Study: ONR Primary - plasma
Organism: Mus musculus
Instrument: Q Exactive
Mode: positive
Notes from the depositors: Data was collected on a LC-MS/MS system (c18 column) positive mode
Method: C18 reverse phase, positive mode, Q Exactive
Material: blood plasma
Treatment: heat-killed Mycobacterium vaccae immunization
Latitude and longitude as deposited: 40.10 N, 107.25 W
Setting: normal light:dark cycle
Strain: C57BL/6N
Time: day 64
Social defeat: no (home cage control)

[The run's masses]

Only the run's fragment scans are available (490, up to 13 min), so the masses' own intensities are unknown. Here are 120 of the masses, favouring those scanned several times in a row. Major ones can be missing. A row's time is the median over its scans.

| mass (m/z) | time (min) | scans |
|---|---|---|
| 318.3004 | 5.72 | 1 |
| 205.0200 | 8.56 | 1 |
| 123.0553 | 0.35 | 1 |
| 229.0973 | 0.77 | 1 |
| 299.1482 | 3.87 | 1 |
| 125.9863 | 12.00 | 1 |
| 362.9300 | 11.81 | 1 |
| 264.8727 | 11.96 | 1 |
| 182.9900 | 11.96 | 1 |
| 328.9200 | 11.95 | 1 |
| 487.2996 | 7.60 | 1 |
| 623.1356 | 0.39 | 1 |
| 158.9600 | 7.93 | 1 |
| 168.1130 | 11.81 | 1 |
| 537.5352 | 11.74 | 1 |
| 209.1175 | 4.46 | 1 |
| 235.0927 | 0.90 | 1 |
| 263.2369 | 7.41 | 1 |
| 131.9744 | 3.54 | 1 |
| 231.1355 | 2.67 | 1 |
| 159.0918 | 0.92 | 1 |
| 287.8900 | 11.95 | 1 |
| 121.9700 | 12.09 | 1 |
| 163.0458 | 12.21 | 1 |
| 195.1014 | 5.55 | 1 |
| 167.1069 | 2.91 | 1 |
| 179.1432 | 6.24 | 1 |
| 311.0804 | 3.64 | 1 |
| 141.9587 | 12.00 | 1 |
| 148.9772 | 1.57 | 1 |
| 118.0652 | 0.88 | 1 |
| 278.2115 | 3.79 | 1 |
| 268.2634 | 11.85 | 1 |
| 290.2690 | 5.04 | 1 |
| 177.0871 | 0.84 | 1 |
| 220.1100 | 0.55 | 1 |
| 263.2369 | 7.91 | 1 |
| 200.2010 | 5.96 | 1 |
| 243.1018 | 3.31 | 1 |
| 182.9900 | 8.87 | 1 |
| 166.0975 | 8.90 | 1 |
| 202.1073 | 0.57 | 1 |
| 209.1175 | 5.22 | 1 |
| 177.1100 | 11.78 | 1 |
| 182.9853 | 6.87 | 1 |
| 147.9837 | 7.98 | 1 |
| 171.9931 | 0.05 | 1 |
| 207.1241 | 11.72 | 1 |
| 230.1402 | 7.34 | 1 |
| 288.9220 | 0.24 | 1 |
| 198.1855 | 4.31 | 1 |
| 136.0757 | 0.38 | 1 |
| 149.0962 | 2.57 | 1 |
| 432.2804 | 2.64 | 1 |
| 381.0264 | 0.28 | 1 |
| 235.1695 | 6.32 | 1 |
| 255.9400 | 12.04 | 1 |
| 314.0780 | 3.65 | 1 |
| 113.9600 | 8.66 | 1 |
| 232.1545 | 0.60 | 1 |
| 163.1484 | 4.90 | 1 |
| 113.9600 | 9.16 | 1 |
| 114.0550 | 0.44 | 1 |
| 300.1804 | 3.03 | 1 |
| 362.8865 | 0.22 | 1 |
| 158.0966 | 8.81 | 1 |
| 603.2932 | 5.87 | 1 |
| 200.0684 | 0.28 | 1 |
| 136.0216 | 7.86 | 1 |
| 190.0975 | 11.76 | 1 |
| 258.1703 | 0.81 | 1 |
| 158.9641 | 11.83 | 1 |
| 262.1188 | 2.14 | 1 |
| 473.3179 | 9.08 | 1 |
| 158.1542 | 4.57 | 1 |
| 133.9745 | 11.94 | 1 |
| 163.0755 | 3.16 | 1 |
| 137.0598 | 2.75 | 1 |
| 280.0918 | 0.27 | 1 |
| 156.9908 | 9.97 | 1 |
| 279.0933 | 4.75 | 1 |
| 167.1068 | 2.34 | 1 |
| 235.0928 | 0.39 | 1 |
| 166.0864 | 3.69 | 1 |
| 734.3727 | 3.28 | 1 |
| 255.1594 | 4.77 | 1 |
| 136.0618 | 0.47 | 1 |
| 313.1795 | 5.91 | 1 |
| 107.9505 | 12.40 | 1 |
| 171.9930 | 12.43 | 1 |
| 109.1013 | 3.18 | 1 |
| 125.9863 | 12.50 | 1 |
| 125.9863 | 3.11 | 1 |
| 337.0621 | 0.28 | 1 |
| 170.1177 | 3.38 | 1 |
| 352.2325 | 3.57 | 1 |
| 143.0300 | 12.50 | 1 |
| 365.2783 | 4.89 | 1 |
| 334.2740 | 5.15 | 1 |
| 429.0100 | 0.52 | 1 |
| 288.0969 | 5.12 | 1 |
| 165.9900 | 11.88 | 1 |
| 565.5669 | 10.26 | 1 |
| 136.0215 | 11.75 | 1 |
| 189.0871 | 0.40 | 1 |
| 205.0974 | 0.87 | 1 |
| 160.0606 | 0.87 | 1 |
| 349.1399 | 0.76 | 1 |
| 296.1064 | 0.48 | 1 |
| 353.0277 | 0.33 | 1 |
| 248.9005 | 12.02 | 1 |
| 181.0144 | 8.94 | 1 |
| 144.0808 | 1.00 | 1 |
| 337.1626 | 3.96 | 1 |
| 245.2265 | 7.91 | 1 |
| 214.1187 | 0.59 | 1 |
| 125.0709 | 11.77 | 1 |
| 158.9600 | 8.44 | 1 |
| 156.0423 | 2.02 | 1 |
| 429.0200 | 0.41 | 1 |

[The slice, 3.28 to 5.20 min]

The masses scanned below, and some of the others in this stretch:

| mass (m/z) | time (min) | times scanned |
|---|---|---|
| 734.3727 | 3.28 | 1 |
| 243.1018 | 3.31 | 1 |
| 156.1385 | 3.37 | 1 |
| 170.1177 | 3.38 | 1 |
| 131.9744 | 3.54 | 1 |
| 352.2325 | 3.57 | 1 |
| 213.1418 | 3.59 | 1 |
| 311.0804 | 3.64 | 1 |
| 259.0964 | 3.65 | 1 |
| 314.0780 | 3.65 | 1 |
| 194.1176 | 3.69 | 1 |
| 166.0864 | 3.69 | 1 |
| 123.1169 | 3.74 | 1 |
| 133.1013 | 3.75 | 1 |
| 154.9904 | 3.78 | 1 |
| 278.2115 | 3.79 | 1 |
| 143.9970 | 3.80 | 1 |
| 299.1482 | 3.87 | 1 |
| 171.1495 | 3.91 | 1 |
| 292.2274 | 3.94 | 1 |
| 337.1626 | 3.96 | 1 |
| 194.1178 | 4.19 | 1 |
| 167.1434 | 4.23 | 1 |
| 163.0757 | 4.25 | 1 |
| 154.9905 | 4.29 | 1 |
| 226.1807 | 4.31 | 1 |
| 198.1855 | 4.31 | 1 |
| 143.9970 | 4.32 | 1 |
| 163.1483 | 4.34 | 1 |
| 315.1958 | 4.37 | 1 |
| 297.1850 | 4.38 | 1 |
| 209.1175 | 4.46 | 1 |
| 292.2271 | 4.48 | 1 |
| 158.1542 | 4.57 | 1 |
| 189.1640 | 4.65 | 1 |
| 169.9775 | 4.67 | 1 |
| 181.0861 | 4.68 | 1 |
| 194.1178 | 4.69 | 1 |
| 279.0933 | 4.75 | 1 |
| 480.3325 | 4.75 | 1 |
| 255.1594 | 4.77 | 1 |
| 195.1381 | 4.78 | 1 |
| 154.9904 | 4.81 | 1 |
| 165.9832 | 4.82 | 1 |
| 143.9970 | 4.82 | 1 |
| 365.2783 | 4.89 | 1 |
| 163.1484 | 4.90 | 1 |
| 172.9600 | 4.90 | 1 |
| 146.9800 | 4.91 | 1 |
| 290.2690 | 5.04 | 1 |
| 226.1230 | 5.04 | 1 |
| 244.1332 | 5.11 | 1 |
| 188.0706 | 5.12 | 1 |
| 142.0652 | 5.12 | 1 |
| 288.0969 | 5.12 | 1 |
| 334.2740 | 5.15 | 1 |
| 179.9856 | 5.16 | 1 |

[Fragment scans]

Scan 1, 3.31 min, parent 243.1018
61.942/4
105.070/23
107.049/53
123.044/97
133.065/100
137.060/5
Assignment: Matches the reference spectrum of Equol. Formula C15H14O3, ion [M+H]+, structure Oc1ccc(C2COc3cc(O)ccc3C2)cc1. (Phenylpropanoids and polyketides / Isoflavonoids).
Fragment ions: 137.060 C8H9O2+; 133.065 C9H9O+; 123.044 C7H7O2+; 107.049 C7H7O+ hydroxybenzyl; 105.070 C8H9+

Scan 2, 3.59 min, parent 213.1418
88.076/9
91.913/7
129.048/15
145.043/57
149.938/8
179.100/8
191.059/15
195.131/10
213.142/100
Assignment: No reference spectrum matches. No formula scored well. Neutral losses: H2O to 195.131.

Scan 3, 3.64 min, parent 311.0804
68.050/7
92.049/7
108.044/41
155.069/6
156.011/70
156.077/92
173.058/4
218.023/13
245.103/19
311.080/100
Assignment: [M+H]+, C12H14N4O4S, COc1cc(NS(=O)(=O)c2ccc(N)cc2)nc(OC)n1, Sulfadimethoxine [level 2].
Fragment ions: 311.080 C12H15N4O4S+ precursor; 245.103 C12H13N4O2+ loss of H2O2S; 218.023 C6H8N3O4S+ (*S(=O)(=O)Nc1cc(OC)nc(OC)n1); 156.077 C6H10N3O2+ (*Nc1cc(OC)nc(OC)n1); 156.011 C6H6NO2S+ (*S(=O)(=O)c1ccc(N)cc1); 108.044 C6H6NO+; 92.049 C6H6N+ (*c1ccc(N)cc1)

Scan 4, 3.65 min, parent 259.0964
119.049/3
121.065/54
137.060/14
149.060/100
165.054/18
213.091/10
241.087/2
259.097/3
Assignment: Composition C15H15O4+; not identified further. (p = 1.00). Likely class: Stilbenes.
Fragment ions: 259.097 C15H15O4+ precursor; 213.091 C14H13O2+ loss of CH2O2; 165.054 C9H9O3+ loss of C6H6O; 149.060 C9H9O2+; 137.060 C8H9O2+; 121.065 C8H9O+

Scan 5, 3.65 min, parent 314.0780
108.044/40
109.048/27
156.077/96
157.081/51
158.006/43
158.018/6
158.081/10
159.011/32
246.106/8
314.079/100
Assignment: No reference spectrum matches. No formula scored well. Low-mass fragments fit 158.081 C7H12NO3+, 156.077 C6H10N3O2+, 108.044 C6H6NO+.

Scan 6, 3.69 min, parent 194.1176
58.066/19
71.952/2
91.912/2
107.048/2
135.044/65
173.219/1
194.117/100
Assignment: Tentatively (4-carboxyphenyl)methyl-trimethylazanium, C[N+](C)(C)Cc1ccc(C(=O)O)cc1 (C11H16NO2, [M]+). (p = 0.58).
Ranked candidates for C11H16NO2 [M]+: (4-carboxyphenyl)methyl-trimethylazanium, C[N+](C)(C)Cc1ccc(C(=O)O)cc1 58%; (3-carboxyphenyl)methyl-trimethylazanium, C[N+](C)(C)Cc1cccc(C(=O)O)c1 6%; none of these 36%
Fragment ions: 194.117 C11H16NO2+ precursor; 135.044 C8H7O2+ loss of C3H9N; 58.066 C3H8N+

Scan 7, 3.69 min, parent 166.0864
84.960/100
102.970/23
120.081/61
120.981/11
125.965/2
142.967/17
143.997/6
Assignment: Composition C9H12NO2+; not identified further. Much of the strong signal is not assigned to this ion.

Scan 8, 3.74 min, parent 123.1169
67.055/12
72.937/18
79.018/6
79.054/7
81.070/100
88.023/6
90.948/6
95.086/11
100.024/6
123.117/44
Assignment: Composition C9H15+; not identified further. (p = 1.00).
Fragment ions: 123.117 C9H15+ precursor; 95.086 C7H11+ loss of C2H4; 81.070 C6H9+ loss of C3H6; 79.054 C6H7+ loss of C3H8; 67.055 C5H7+ loss of C4H8

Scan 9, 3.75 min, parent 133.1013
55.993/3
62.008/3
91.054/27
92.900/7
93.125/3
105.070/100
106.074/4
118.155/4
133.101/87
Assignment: Composition C10H13+; not identified further. (p = 1.00).
Fragment ions: 133.101 C10H13+ precursor; 105.070 C8H9+ loss of C2H4; 91.054 C7H7+ loss of C3H6

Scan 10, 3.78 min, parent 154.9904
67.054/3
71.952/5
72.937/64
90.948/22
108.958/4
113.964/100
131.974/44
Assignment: Reads as inorganic or metal-containing ion. (p = 0.80)

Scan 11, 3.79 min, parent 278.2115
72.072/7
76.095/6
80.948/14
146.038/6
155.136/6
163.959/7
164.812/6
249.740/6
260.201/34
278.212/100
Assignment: Ion C17H28NO2+, likely [M+H]+ of C17H27NO2; structure open.

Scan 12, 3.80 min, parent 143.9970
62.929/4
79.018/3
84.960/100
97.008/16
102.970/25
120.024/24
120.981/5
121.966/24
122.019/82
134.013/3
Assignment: Reads as inorganic or metal-containing ion. This scan alone may not settle the call. (p = 0.78)

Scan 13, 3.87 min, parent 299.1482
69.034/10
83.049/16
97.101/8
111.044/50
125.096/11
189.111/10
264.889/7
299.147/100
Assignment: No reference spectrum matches. Formula candidates: C15H23O6+ 0.23. Low-mass fragments fit 125.096 C8H13O+, 111.044 C6H7O2+, 97.101 C7H13+, 83.049 C5H7O+, 69.034 C4H5O+.

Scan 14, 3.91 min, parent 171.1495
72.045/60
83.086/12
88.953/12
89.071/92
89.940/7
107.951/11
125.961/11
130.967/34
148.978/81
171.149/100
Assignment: Tentatively 3-Cyclohexyl-1,1-dimethylurea, CN(C)C(=O)NC1CCCCC1 (C9H18N2O, [M+H]+). (p = 0.59).
Ranked candidates for C9H18N2O [M+H]+: 3-Cyclohexyl-1,1-dimethylurea, CN(C)C(=O)NC1CCCCC1 59%; none of these 41%
Fragment ions: 171.149 C9H19N2O+ precursor; 89.071 C3H9N2O+ loss of C6H10; 83.086 C6H11+ loss of C3H8N2O; 72.045 C3H6NO+ loss of C6H13N

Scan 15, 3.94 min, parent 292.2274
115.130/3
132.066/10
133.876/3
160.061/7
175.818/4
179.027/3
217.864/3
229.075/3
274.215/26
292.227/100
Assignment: Composition C18H30NO2+; not identified further. This scan alone may not settle the call.

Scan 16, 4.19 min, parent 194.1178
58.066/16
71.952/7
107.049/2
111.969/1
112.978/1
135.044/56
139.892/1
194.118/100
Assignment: Tentatively (4-carboxyphenyl)methyl-trimethylazanium, C[N+](C)(C)Cc1ccc(C(=O)O)cc1 (C11H16NO2, [M]+). (p = 0.58).
Ranked candidates for C11H16NO2 [M]+: (4-carboxyphenyl)methyl-trimethylazanium, C[N+](C)(C)Cc1ccc(C(=O)O)cc1 58%; (3-carboxyphenyl)methyl-trimethylazanium, C[N+](C)(C)Cc1cccc(C(=O)O)c1 6%; none of these 36%
Fragment ions: 194.118 C11H16NO2+ precursor; 135.044 C8H7O2+ loss of C3H9N; 58.066 C3H8N+

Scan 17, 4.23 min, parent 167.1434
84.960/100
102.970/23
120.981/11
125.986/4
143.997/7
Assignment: Tentative composition C11H19O+. This scan alone may not settle the call. Much of the strong signal is not assigned to this ion.

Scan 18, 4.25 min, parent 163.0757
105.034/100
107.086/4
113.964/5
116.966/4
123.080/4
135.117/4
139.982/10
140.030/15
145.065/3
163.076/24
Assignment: Composition C10H11O2+; not identified further. (p = 0.94).
Ranked candidates: 3-hydroxypropyl benzoate, O=C(OCCCO)c1ccccc1 as [M+H-H2O]+ 5%; Benzoylacetone, CC(=O)CC(=O)c1ccccc1 as [M+H]+ 5%; Allyl benzoate, C=CCOC(=O)c1ccccc1 as [M+H]+ 4%; none of these 86%
Fragment ions: 163.076 C10H11O2+ precursor; 105.034 C7H5O+ loss of C3H6O

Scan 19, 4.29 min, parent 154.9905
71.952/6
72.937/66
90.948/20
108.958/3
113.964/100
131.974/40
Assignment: Reads as inorganic or metal-containing ion. (p = 0.80)

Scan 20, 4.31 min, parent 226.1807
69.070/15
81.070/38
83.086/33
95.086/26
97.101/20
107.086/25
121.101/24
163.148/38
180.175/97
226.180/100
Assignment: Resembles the [M+H-H2O]+ spectrum of FA 13:1;O2 (m/z 227.1642); the precursor differs by +HN -O. That gives C13H24NO2+. Most simply O replaced by NH (such as acid to amide), position undetermined. Treat the relationship as a lead only.
Fragment ions: 226.180 C13H24NO2+ precursor; 180.175 C12H22N+ loss of CH2O2; 163.148 C12H19+ loss of CH5NO2; 121.101 C9H13+; 107.086 C8H11+; 97.101 C7H13+; 95.086 C7H11+; 83.086 C6H11+; 81.070 C6H9+; 69.070 C5H9+

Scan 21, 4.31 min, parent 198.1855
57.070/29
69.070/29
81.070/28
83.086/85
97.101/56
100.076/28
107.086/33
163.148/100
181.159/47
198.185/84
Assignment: Composition C12H24NO+; not identified further. (p = 1.00). Likely class: Fatty Acyls.
Ranked candidates for C12H25NO2 [M+H-H2O]+: 3-hydroxydodecanamide, CCCCCCCCCC(O)CC(N)=O 7%; CCCCCCC(O)CCCCC(N)=O (in silico) 3%; none of these 90%
Fragment ions: 198.185 C12H24NO+ precursor; 181.159 C12H21O+ loss of NH3; 163.148 C12H19+ loss of H2O + NH3; 107.086 C8H11+; 100.076 C5H10NO+ loss of C7H14; 97.101 C7H13+; 83.086 C6H11+; 81.070 C6H9+; 69.070 C5H9+; 57.070 C4H9+

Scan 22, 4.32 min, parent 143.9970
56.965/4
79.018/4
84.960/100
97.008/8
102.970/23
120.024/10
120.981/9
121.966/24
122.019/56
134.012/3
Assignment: Reads as inorganic or metal-containing ion. This scan alone may not settle the call. (p = 0.78)

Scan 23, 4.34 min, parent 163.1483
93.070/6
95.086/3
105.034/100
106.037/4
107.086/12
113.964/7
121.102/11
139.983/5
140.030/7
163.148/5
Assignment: Tentative composition C12H19+. Possibly formed in the source. Much of the strong signal is not assigned to this ion.

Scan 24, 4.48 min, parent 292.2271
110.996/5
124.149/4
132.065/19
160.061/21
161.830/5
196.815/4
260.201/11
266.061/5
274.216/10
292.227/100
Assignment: Tentative composition C18H30NO2+. This scan alone may not settle the call.

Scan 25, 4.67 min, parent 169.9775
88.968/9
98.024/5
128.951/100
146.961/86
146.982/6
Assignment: Reads as inorganic or metal-containing ion. (p = 0.80)

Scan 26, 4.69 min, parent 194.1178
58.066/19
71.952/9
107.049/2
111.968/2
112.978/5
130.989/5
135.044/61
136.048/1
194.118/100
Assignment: Ion C11H16NO2+, likely [M]+ of C11H16NO2; structure open. (p = 0.81).
Ranked candidates for C11H16NO2 [M]+: (4-carboxyphenyl)methyl-trimethylazanium, C[N+](C)(C)Cc1ccc(C(=O)O)cc1 48%; (3-carboxyphenyl)methyl-trimethylazanium, C[N+](C)(C)Cc1cccc(C(=O)O)c1 3%; none of these 49%
Fragment ions: 194.118 C11H16NO2+ precursor; 135.044 C8H7O2+ loss of C3H9N; 58.066 C3H8N+

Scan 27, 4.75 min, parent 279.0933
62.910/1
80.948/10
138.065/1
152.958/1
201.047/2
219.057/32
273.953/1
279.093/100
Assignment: Tentative composition C18H16OP+.

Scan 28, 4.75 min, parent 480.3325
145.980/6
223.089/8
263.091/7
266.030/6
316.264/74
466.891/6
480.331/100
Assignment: Tentative composition C27H46NO6+. (p = 0.54).
Fragment ions: 480.331 C27H46NO6+ precursor; 316.264 C21H34NO+; 263.091 C14H15O5+

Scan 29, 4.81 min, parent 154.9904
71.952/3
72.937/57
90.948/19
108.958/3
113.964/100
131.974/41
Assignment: Reads as inorganic or metal-containing ion. (p = 0.80)

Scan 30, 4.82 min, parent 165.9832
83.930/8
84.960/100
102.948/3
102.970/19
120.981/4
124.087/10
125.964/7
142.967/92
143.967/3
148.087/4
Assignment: Reads as inorganic or metal-containing ion. (p = 0.80)

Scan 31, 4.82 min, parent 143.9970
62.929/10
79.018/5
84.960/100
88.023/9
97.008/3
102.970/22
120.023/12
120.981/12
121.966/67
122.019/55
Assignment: Reads as inorganic or metal-containing ion. (p = 0.80)

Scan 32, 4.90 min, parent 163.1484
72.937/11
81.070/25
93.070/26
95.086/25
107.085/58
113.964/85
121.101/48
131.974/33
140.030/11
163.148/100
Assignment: Composition C12H19+; not identified further. (p = 0.99).
Fragment ions: 163.148 C12H19+ precursor; 121.101 C9H13+ loss of C3H6; 107.085 C8H11+ loss of C4H8; 95.086 C7H11+ loss of C5H8; 93.070 C7H9+ loss of C5H10; 81.070 C6H9+ loss of C6H10

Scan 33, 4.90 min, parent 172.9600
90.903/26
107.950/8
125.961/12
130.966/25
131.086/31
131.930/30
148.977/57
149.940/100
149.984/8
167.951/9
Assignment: Reads as inorganic or metal-containing ion. (p = 0.80)

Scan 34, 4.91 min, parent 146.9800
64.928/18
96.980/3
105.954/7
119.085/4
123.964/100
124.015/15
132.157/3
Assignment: Reads as inorganic or metal-containing ion. (p = 0.80)

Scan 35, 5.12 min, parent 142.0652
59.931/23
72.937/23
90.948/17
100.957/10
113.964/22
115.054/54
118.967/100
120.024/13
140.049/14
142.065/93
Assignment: Composition C10H8N+; not identified further. This scan alone may not settle the call. Much of the strong signal is not assigned to this ion.

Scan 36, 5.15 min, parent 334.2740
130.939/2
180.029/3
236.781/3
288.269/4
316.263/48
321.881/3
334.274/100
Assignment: Composition C21H36NO2+; not identified further.

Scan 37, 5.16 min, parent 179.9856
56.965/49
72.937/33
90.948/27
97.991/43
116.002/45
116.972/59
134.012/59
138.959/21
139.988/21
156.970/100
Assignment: Reads as inorganic or metal-containing ion. (p = 0.80)

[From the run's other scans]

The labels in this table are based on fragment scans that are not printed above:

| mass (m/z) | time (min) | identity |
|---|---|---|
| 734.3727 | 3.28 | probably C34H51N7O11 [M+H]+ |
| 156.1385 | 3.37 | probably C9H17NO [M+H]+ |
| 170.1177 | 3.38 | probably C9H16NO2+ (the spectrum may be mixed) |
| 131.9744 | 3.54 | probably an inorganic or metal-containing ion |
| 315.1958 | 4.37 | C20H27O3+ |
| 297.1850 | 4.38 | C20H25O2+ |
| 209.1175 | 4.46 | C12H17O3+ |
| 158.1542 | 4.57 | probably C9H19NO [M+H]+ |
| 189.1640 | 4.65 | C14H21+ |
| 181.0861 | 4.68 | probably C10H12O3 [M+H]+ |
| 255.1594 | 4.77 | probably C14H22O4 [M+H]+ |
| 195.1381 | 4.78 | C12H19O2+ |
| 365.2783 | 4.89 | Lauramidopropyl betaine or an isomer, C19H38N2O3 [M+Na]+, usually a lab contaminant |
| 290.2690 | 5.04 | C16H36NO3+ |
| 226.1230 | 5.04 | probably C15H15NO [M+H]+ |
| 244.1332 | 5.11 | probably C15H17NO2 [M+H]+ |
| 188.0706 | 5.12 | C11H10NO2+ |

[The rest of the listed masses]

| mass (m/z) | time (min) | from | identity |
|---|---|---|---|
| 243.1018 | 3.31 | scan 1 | putatively Equol, C15H14O3 [M+H]+ |
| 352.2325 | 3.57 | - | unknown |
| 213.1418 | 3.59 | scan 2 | unknown |
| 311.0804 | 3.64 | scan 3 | putatively Sulfadimethoxine, C12H14N4O4S [M+H]+, often an added standard |
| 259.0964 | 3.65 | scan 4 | C15H15O4+ |
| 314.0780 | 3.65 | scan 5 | unknown |
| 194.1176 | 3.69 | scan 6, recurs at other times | tentatively (4-carboxyphenyl)methyl-trimethylazanium, C11H16NO2 [M]+, usually a lab contaminant (perhaps background, or a peak's tail) |
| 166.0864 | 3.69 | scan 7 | probably C9H12NO2+ (the spectrum may be mixed) |
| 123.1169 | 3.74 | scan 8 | C9H15+ |
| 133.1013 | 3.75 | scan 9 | C10H13+ |
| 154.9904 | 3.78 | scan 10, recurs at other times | probably an inorganic or metal-containing ion (perhaps background, or a peak's tail) |
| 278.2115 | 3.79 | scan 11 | probably C17H27NO2 [M+H]+ |
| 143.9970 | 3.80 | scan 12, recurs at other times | probably an inorganic or metal-containing ion (perhaps background, or a peak's tail) |
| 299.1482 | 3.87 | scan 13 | unknown |
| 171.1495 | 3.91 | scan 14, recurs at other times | tentatively 3-Cyclohexyl-1,1-dimethylurea, C9H18N2O [M+H]+ (perhaps background, or a peak's tail) |
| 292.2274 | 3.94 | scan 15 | probably C18H30NO2+ |
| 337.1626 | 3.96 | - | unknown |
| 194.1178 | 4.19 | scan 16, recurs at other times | tentatively (4-carboxyphenyl)methyl-trimethylazanium, C11H16NO2 [M]+, usually a lab contaminant (perhaps background, or a peak's tail) |
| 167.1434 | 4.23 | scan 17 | tentatively C11H19O+ (the spectrum may be mixed) |
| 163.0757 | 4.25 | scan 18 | C10H11O2+ |
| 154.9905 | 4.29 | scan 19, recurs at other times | probably an inorganic or metal-containing ion (perhaps background, or a peak's tail) |
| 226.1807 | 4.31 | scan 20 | C13H24NO2+ |
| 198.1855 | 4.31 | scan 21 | C12H24NO+ |
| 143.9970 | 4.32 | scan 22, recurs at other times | probably an inorganic or metal-containing ion (perhaps background, or a peak's tail) |
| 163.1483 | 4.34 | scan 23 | tentatively C12H19+ (the spectrum may be mixed) |
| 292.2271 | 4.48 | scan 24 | tentatively C18H30NO2+ |
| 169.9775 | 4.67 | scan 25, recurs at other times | probably an inorganic or metal-containing ion (perhaps background, or a peak's tail) |
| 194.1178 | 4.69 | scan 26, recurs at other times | probably C11H16NO2 [M]+ (perhaps background, or a peak's tail) |
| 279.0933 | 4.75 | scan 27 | tentatively C18H16OP+ |
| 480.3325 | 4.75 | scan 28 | tentatively C27H46NO6+ |
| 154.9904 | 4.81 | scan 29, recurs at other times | probably an inorganic or metal-containing ion (perhaps background, or a peak's tail) |
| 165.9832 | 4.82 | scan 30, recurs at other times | probably an inorganic or metal-containing ion (perhaps background, or a peak's tail) |
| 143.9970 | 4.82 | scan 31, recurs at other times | probably an inorganic or metal-containing ion (perhaps background, or a peak's tail) |
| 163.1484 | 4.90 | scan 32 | C12H19+ |
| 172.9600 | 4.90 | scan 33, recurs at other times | probably an inorganic or metal-containing ion (perhaps background, or a peak's tail) |
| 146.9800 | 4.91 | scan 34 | probably an inorganic or metal-containing ion |
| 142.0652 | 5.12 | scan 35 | probably C10H8N+ (the spectrum may be mixed) |
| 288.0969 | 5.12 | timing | probably [M+2Na-H]+ of the molecule that gives 244.1332 (C15H17NO2) |
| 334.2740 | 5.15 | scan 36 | probably C21H36NO2+ |
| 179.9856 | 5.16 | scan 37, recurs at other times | probably an inorganic or metal-containing ion (perhaps background, or a peak's tail) |

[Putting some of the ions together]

- At 5.11 min, 2 masses probably come from one molecule, C15H17NO2: 244.1332 [M+H]+ and 288.0969 [M+2Na-H]+.